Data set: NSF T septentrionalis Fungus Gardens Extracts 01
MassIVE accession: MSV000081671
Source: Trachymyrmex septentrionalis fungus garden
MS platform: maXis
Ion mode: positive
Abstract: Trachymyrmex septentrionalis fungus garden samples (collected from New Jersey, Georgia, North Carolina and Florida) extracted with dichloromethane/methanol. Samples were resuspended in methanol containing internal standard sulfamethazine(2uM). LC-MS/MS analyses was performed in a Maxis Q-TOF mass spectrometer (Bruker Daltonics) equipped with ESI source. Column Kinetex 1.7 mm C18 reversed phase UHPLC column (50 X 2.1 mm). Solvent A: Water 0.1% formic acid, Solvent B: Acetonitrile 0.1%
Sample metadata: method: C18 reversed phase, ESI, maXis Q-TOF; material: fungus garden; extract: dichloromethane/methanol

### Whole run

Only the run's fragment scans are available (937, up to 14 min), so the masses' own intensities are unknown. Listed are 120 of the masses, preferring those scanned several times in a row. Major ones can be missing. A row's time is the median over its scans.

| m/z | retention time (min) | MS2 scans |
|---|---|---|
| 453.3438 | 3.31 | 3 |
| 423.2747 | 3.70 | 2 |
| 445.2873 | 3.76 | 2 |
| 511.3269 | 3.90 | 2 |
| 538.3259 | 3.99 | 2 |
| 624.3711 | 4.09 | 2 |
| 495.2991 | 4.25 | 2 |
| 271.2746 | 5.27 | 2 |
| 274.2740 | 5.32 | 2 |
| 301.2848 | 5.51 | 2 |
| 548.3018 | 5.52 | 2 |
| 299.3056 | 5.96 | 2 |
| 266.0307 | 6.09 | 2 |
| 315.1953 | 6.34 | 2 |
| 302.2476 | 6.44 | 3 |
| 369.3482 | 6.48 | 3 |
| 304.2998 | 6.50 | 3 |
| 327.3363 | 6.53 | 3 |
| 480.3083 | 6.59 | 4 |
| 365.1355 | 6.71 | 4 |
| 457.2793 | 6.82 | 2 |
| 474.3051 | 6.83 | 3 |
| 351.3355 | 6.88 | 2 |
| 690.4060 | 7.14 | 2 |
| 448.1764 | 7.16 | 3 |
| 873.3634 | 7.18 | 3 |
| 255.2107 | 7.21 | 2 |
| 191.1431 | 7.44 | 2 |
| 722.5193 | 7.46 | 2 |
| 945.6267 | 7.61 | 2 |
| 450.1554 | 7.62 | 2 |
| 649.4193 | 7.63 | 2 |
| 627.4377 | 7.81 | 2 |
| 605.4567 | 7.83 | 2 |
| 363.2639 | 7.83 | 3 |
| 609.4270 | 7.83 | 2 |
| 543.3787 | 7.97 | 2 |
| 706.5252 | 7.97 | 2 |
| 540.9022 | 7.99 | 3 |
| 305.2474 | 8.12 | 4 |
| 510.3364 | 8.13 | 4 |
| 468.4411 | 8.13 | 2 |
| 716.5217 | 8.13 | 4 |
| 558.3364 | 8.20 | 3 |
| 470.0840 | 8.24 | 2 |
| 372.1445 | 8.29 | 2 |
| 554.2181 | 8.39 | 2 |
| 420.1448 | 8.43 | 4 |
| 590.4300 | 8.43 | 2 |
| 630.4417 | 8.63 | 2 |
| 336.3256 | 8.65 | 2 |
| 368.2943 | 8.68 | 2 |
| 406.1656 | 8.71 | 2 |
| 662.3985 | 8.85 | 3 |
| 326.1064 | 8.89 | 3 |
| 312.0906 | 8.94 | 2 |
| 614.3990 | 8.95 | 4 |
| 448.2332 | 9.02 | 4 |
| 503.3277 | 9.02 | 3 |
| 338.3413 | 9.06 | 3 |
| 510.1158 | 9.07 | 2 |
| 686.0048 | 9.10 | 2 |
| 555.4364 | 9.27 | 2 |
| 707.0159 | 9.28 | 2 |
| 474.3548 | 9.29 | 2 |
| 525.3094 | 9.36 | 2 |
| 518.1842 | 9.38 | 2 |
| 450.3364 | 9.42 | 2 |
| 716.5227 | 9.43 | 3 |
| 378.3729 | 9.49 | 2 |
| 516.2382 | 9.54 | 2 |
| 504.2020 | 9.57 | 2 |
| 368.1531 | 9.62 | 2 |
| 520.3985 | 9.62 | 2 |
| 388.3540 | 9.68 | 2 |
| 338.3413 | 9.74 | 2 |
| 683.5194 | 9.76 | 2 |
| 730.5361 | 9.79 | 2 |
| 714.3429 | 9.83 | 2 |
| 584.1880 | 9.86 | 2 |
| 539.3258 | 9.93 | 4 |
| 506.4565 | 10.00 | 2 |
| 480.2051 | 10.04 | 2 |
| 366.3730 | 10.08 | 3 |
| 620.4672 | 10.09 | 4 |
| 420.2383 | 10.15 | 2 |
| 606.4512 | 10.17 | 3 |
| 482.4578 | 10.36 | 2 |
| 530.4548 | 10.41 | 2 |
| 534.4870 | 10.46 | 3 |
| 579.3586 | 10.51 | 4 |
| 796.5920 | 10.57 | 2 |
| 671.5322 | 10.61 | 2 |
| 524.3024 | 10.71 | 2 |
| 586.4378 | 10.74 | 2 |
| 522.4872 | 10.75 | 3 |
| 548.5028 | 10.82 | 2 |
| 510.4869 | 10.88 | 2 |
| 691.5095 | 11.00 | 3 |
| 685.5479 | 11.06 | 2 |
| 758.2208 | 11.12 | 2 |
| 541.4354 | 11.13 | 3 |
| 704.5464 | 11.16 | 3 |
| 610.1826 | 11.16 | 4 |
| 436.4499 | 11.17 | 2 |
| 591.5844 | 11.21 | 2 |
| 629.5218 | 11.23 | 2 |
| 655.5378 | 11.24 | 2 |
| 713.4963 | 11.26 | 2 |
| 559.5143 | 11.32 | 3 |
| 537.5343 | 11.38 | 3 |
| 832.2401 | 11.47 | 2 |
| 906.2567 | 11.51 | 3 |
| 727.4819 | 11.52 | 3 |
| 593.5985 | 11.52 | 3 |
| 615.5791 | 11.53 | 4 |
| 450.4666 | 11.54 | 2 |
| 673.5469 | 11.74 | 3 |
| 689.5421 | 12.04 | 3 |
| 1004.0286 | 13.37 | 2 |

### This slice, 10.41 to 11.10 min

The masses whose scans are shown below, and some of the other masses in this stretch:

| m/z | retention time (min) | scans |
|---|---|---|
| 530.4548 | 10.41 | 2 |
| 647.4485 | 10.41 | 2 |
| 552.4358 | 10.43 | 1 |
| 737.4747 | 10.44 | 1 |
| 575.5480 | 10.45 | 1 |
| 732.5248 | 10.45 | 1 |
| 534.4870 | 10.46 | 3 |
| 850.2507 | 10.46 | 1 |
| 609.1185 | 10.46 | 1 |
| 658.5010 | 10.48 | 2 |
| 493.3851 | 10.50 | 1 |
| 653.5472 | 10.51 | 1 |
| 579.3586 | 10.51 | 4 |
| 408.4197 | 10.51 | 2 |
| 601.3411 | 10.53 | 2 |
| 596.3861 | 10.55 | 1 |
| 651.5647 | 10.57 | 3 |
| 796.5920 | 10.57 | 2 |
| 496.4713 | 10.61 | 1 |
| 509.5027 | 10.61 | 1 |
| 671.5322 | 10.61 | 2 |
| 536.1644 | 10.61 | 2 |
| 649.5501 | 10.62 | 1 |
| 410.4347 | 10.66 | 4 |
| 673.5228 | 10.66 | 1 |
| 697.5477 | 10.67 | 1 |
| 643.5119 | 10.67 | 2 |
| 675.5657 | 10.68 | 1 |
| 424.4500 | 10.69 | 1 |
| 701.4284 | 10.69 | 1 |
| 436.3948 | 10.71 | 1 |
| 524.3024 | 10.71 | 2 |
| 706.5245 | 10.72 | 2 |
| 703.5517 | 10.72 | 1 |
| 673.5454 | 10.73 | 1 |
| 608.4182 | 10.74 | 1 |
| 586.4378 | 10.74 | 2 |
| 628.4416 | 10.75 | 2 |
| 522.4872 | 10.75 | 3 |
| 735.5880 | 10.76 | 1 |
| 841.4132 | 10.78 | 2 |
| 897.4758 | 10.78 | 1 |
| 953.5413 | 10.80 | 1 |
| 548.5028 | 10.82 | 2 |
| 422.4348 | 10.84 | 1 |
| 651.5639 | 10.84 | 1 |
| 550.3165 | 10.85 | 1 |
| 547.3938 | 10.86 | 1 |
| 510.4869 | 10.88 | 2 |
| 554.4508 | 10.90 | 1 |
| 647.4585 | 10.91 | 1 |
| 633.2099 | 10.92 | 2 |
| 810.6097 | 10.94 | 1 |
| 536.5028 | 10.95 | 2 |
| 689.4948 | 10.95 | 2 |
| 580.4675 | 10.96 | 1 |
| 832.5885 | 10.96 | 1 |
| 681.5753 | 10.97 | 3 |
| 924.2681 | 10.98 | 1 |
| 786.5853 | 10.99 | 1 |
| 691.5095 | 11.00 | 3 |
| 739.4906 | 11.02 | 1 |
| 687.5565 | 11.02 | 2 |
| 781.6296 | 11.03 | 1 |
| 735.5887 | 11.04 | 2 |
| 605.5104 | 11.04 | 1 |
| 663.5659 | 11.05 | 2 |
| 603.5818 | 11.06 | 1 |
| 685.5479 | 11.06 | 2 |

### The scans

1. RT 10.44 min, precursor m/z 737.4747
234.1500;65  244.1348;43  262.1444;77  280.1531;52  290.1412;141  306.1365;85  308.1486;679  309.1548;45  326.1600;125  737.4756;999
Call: Ion formula probably C46H66NaO6+. Another ion of the same compound would help confirm this.

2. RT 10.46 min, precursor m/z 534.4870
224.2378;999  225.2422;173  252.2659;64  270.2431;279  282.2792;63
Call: Tentatively the lipid Cer 32:0;O2 (C32H65NO3, [M+Na]+). Another ion of the same compound would help confirm this.
Peaks:
- 282.2792: C18H36NO+
- 270.2431: C16H32NO2+
- 224.2378: C15H30N+

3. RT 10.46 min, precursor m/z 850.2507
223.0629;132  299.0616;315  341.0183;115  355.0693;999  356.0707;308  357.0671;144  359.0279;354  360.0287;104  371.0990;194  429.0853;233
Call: Likely siloxane background ion.

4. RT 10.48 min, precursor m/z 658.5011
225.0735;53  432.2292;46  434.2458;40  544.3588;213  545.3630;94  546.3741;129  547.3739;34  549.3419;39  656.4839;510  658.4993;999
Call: Ion formula probably C38H69NNaO6+. Another ion of the same compound would help confirm this.

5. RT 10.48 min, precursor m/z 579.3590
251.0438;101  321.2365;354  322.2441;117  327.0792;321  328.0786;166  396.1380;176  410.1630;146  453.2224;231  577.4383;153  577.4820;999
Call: Ion formula probably C36H52O4P+. This scan alone may not settle the call.

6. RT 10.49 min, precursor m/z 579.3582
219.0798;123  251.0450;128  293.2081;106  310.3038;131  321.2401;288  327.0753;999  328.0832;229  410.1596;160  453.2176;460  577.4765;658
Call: Ion formula probably C36H52O4P+. This scan alone may not settle the call.

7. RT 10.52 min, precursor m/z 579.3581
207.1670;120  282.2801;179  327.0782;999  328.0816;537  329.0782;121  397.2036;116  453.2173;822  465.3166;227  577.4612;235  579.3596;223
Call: Ion formula probably C36H52O4P+. This scan alone may not settle the call.
Structure candidates for C36H51O4P [M+H]+, most likely first:
- 0.14 bis(2-nonylphenyl) phenyl phosphate, CCCCCCCCCc1ccccc1OP(=O)(Oc1ccccc1)Oc1ccccc1CCCCCCCCC
- 0.06 bis(4-nonylphenyl) phenyl phosphate, CCCCCCCCCc1ccc(OP(=O)(Oc2ccccc2)Oc2ccc(CCCCCCCCC)cc2)cc1
- 0.80 other
Peaks:
- 579.3596: C36H52O4P+ (precursor)
- 465.3166: C34H41O+
- 453.2173: C27H34O4P+
- 327.0782: C18H16O4P+

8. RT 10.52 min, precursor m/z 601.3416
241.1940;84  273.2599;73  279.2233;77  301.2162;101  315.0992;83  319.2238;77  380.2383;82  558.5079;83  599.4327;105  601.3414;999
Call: Ion formula probably C36H51NaO4P+. Another ion of the same compound would help confirm this.

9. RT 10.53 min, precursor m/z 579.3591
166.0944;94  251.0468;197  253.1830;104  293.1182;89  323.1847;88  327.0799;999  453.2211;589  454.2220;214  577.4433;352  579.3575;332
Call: Ion formula probably C36H52O4P+. This scan alone may not settle the call.

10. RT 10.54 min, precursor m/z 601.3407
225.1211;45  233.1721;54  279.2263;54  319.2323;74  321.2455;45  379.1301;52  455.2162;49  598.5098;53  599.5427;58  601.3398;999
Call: Composition C36H51NaO4P+; not identified further. Another ion of the same compound would help confirm this.

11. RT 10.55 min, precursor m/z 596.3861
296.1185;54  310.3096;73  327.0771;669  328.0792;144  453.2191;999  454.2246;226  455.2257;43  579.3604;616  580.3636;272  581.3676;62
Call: Likely formula C36H51O4P ([M+NH4]+, ion C36H55NO4P+).
Structure candidates for C36H51O4P [M+NH4]+, most likely first:
- 0.07 bis(4-nonylphenyl) phenyl phosphate, CCCCCCCCCc1ccc(OP(=O)(Oc2ccccc2)Oc2ccc(CCCCCCCCC)cc2)cc1
- 0.07 bis(2-nonylphenyl) phenyl phosphate, CCCCCCCCCc1ccccc1OP(=O)(Oc1ccccc1)Oc1ccccc1CCCCCCCCC
- 0.86 other
Peaks:
- 579.3604: C36H52O4P+ (loss of NH3)
- 453.2191: C27H34O4P+
- 327.0771: C18H16O4P+
- 310.3096: C20H40NO+

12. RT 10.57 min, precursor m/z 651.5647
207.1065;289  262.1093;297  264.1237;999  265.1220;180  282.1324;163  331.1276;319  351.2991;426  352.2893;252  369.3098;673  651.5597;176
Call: Likely formula C39H74N2O5 ([M+H]+, ion C39H75N2O5+). This scan alone may not settle the call.
Structure candidates for C39H74N2O5 [M+H]+, most likely first:
- 0.07 CCCCCCCCC=CCCCCCCCC(=O)OC(CCCCCCCCCCCCC)CC(=O)NC(CCCN)C(=O)O (in silico)
- 0.06 CCCCCCCCC=CCCCCCCCC(=O)OC(CCCCCCCC)CCCCCCC(=O)NC(CCCN)C(=O)O
- 0.87 other
Peaks:
- 651.5597: C39H75N2O5+ (precursor)
- 369.3098: C21H41N2O3+
- 351.2991: C21H39N2O2+
- 282.1324: C14H20NO5+
- 264.1237: C14H18NO4+

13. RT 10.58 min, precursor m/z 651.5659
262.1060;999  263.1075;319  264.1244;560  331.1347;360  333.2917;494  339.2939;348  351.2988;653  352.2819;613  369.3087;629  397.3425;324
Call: Composition C39H75N2O5+; not identified further. This scan alone may not settle the call.

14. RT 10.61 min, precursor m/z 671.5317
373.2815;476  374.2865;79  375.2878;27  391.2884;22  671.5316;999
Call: Ion formula probably C39H72N2NaO5+.
Peaks:
- 671.5316: C39H72N2NaO5+ (precursor)
- 373.2815: C21H38N2NaO2+

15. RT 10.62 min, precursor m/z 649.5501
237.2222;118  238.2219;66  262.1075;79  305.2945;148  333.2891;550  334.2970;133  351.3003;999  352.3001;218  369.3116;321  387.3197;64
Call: Likely formula C39H72N2O5 ([M+H]+, ion C39H73N2O5+).
Peaks:
- 387.3197: C21H43N2O4+
- 369.3116: C21H41N2O3+
- 352.3001: C25H38N+
- 351.3003: C21H39N2O2+
- 334.2970: C21H38N2O+•
- 333.2891: C21H37N2O+
- 305.2945: C20H37N2+
- 262.1075: C14H16NO4+
- 237.2222: C16H29O+

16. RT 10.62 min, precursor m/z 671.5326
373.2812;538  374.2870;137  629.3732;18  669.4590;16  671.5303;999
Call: Comes out with scan 15, and the two masses fit one molecule, C39H72N2O5, as [M+H]+ there and [M+Na]+ here. The ion is then C39H72N2NaO5+.
Peaks:
- 671.5303: C39H72N2NaO5+ (precursor)
- 373.2812: C21H38N2NaO2+

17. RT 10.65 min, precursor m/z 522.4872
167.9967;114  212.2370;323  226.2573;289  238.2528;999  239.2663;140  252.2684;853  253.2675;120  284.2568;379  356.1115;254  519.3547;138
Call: Ion formula probably C33H64NO3+.
Peaks:
- 284.2568: C17H34NO2+
- 252.2684: C17H34N+
- 238.2528: C16H32N+
- 212.2370: C14H30N+

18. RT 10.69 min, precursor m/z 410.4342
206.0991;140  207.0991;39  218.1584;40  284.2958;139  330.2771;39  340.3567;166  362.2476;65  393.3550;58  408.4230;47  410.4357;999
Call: Ion formula probably C27H56NO+. This scan alone may not settle the call.

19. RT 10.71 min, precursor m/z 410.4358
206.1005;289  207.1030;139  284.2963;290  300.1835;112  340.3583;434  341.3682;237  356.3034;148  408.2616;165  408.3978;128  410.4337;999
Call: Composition C27H56NO+; not identified further. This scan alone may not settle the call.

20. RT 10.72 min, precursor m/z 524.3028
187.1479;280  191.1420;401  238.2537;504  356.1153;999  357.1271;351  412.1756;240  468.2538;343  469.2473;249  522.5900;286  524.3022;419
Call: Formula candidates: C28H46NO6S+ 0.68. Assuming C28H46NO6S+: peaks explained: 356.1153 C16H22NO6S+, 238.2537 C16H32N+, 191.1420 C13H19O+, 187.1479 C14H19+.

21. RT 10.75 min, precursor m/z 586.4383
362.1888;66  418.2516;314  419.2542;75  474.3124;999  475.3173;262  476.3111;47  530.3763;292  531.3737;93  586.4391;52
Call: Likely formula C36H60NO3P ([M+H]+, ion C36H61NO3P+). Class: Benzene and substituted derivatives.
Structure candidates for C36H60NO3P [M+H]+, most likely first:
- 0.11 CCCCN(CCCC)P(=O)(Oc1ccc(C(C)(C)C)cc1C(C)(C)C)Oc1ccc(C(C)(C)C)cc1C(C)(C)C (in silico)
- 0.03 CC(C)(C)c1cc(C(C)(C)C)c(OP(N)(=O)Oc2c(C(C)(C)C)cc(C(C)(C)C)cc2C(C)(C)C)c(C(C)(C)C)c1 (in silico)
- 0.86 other
Peaks:
- 586.4391: C36H61NO3P+ (precursor)
- 530.3763: C32H53NO3P+ (loss of C4H8)
- 474.3124: C28H45NO3P+
- 418.2516: C24H37NO3P+
- 362.1888: C20H29NO3P+

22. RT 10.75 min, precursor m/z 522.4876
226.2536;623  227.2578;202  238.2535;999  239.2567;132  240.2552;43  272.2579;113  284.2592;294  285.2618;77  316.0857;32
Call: Ion formula probably C33H64NO3+. This scan alone may not settle the call.
Peaks:
- 284.2592: C17H34NO2+
- 272.2579: C16H34NO2+
- 238.2535: C16H32N+
- 226.2536: C15H32N+

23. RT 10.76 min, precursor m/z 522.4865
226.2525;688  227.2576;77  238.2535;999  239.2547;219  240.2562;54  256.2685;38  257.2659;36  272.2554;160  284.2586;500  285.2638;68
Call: Ion formula probably C33H64NO3+. This scan alone may not settle the call.
Peaks:
- 284.2586: C17H34NO2+
- 238.2535: C16H32N+
- 226.2525: C15H32N+

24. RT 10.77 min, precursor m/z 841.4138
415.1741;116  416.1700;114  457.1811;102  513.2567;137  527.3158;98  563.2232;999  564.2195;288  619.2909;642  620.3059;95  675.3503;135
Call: Ion formula probably C49H61O12+. This scan alone may not settle the call.
Peaks:
- 675.3503: C40H51O9+
- 619.2909: C36H43O9+
- 564.2195: C28H36O12+•
- 527.3158: C35H43O4+
- 457.1811: C32H25O3+
- 415.1741: C23H27O7+

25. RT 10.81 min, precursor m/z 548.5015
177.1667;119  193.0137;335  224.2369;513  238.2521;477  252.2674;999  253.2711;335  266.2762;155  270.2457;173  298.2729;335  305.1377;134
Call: Tentatively the lipid Cer 35:3;O2 (C35H65NO3, [M+H]+). This scan alone may not settle the call.
Peaks:
- 298.2729: C18H36NO2+
- 252.2674: C17H34N+
- 238.2521: C16H32N+
- 224.2369: C15H30N+

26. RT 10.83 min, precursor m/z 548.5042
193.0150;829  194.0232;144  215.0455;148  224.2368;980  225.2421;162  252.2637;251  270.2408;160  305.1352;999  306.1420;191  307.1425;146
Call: Ion formula probably C35H66NO3+. This scan alone may not settle the call.

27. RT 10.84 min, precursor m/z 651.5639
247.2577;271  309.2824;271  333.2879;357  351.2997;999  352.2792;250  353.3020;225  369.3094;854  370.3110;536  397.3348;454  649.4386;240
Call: Ion formula probably C39H75N2O5+. This scan alone may not settle the call.

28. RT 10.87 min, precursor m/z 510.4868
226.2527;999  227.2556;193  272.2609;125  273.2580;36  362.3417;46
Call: Formula candidates: C32H64NO3+ 0.33.

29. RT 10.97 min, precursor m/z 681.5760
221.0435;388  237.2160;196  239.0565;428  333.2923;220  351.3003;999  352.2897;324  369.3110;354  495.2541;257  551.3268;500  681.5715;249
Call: Ion formula probably C40H77N2O6+.

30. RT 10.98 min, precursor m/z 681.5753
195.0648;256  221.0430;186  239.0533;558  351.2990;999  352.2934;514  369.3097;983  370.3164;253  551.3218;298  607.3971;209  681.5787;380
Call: Ion formula probably C40H77N2O6+.

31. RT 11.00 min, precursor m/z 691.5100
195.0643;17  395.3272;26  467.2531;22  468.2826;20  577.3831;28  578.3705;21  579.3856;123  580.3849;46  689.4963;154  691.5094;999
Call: Ion formula probably C39H72NaO8+. Another ion of the same compound would help confirm this.

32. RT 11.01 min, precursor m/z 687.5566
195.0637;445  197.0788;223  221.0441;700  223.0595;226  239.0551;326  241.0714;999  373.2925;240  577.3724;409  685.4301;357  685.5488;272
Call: Ion formula probably C43H75O6+.
Peaks:
- 241.0714: C11H13O6+
- 239.0551: C11H11O6+
- 223.0595: C11H11O5+
- 221.0441: C11H9O5+

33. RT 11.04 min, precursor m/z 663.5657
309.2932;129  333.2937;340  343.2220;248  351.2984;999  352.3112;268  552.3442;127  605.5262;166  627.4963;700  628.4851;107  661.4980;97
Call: Ion formula probably C40H75N2O5+.

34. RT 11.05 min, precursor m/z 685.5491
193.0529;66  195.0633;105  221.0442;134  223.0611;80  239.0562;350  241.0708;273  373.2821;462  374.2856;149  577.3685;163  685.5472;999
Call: Composition C40H74N2NaO5+; not identified further. This scan alone may not settle the call.
Structure candidates for C40H74N2O5 [M+Na]+, most likely first:
- 0.13 Cepaciamide A, CCCCCCCCCCCCCC(CC(=O)NC1CCCNC1=O)OC(=O)C(O)CCC1CC1CCCCCCCCCCCC
- 0.09 CCCCCCCCCCCCCC(CC(=O)NC1CCCNC1=O)OC(=O)C(O)CCCCCCCCC1CC1CCCCCC
- 0.78 other
Peaks:
- 685.5472: C40H74N2NaO5+ (precursor)
- 373.2821: C21H38N2NaO2+
- 221.0442: C11H9O5+
- 195.0633: C8H12NaO4+

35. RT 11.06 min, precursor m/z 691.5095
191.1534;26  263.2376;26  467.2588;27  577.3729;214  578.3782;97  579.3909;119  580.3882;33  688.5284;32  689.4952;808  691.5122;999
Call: Ion formula probably C39H72NaO8+. Another ion of the same compound would help confirm this.

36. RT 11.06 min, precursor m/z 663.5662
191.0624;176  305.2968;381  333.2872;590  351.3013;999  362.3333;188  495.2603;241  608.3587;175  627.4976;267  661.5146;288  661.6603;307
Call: Ion formula probably C40H75N2O5+. Some main peaks are unassigned, so the spectrum may be mixed.

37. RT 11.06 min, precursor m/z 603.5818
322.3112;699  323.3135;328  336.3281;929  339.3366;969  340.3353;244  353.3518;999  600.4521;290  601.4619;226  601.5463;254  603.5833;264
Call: Ion formula probably C39H75N2O2+.

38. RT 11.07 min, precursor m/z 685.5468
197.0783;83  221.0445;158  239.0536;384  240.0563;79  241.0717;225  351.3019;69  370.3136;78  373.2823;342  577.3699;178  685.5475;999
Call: Composition C40H74N2NaO5+; not identified further. This scan alone may not settle the call.
Structure candidates for C40H74N2O5 [M+Na]+, most likely first:
- 0.13 Cepaciamide A, CCCCCCCCCCCCCC(CC(=O)NC1CCCNC1=O)OC(=O)C(O)CCC1CC1CCCCCCCCCCCC
- 0.09 CCCCCCCCCCCCCC(CC(=O)NC1CCCNC1=O)OC(=O)C(O)CCCCCCCCC1CC1CCCCCC
- 0.78 other
Peaks:
- 685.5475: C40H74N2NaO5+ (precursor)
- 373.2823: C21H38N2NaO2+
- 221.0445: C11H9O5+
- 197.0783: C8H14NaO4+

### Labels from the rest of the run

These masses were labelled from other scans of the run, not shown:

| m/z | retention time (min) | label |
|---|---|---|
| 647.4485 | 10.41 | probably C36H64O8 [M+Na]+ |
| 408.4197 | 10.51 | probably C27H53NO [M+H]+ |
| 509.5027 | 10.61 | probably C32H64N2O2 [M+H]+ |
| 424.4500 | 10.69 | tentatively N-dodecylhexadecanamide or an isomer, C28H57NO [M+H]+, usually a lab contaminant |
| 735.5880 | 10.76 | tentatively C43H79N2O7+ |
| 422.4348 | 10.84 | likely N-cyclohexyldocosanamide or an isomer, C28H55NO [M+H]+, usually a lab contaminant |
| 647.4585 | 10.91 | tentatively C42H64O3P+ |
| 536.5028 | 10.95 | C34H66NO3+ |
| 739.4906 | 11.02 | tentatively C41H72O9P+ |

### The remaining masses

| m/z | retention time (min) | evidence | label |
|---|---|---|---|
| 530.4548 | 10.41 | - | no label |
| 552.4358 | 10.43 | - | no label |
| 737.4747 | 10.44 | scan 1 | tentatively C46H66NaO6+ |
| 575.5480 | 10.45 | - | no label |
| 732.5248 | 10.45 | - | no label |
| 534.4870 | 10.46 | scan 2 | tentatively Cer 32:0;O2, C32H65NO3 [M+Na]+ |
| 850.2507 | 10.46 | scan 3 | probably a siloxane background ion |
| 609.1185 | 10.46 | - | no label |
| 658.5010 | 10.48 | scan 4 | tentatively C38H69NNaO6+ |
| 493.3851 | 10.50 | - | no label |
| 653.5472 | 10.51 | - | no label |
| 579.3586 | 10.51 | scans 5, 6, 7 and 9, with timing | probably [M+H]+ of the molecule that gives 596.3861 (C36H51O4P) |
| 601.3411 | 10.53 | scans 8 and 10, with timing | probably [M+Na]+ of the molecule that gives 596.3861 (C36H51O4P) |
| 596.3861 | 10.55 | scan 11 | probably C36H51O4P [M+NH4]+ |
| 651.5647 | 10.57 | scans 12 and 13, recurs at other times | probably C39H74N2O5 [M+H]+ (perhaps background, or a peak's tail) |
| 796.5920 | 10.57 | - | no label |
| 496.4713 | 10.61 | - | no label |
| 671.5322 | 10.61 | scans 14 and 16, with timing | probably [M+Na]+ of the molecule that gives 649.5501 (C39H72N2O5) |
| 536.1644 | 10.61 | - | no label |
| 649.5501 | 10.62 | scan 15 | probably C39H72N2O5 [M+H]+ |
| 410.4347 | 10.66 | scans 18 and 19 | tentatively C27H56NO+ |
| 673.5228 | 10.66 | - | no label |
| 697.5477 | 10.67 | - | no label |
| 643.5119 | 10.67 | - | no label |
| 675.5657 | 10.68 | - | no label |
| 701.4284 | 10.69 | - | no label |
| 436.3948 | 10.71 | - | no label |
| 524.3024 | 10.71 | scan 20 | no label |
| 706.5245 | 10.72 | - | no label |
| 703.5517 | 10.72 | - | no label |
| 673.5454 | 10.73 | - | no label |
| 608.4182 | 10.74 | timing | probably [M+Na]+ of the molecule that gives 586.4378 (C36H60NO3P) |
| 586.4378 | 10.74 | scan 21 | probably C36H60NO3P [M+H]+ |
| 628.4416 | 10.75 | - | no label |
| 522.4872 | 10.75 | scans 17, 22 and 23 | tentatively C33H64NO3+ |
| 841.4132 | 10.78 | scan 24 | tentatively C49H61O12+ |
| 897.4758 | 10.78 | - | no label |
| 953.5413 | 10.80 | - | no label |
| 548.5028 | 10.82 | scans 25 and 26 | tentatively Cer 35:3;O2, C35H65NO3 [M+H]+ |
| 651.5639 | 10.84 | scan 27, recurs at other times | tentatively C39H75N2O5+ (perhaps background, or a peak's tail) |
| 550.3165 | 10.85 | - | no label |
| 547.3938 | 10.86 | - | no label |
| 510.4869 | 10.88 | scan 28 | no label |
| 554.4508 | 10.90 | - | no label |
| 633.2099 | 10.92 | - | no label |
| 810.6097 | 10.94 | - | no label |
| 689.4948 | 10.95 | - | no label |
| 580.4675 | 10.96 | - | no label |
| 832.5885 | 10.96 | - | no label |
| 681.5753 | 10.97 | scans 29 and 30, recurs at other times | tentatively C40H77N2O6+ (perhaps background, or a peak's tail) |
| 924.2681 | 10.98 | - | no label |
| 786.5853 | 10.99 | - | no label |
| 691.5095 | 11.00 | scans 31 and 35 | tentatively C39H72NaO8+ |
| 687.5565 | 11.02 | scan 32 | tentatively C43H75O6+ |
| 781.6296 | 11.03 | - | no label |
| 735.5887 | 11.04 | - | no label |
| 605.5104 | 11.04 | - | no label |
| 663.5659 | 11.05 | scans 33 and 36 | tentatively C40H75N2O5+ |
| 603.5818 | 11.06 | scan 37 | tentatively C39H75N2O2+ |
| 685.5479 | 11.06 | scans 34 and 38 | probably C40H74N2NaO5+ |

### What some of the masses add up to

- At 10.55 min, 3 masses probably come from one molecule, C36H51O4P: 596.3861 [M+NH4]+, 579.3586 [M+H]+ and 601.3411 [M+Na]+.
- At 10.62 min, 2 masses probably come from one molecule, C39H72N2O5: 649.5501 [M+H]+ and 671.5322 [M+Na]+.
- At 10.74 min, 2 masses probably come from one molecule, C36H60NO3P: 586.4378 [M+H]+ and 608.4182 [M+Na]+.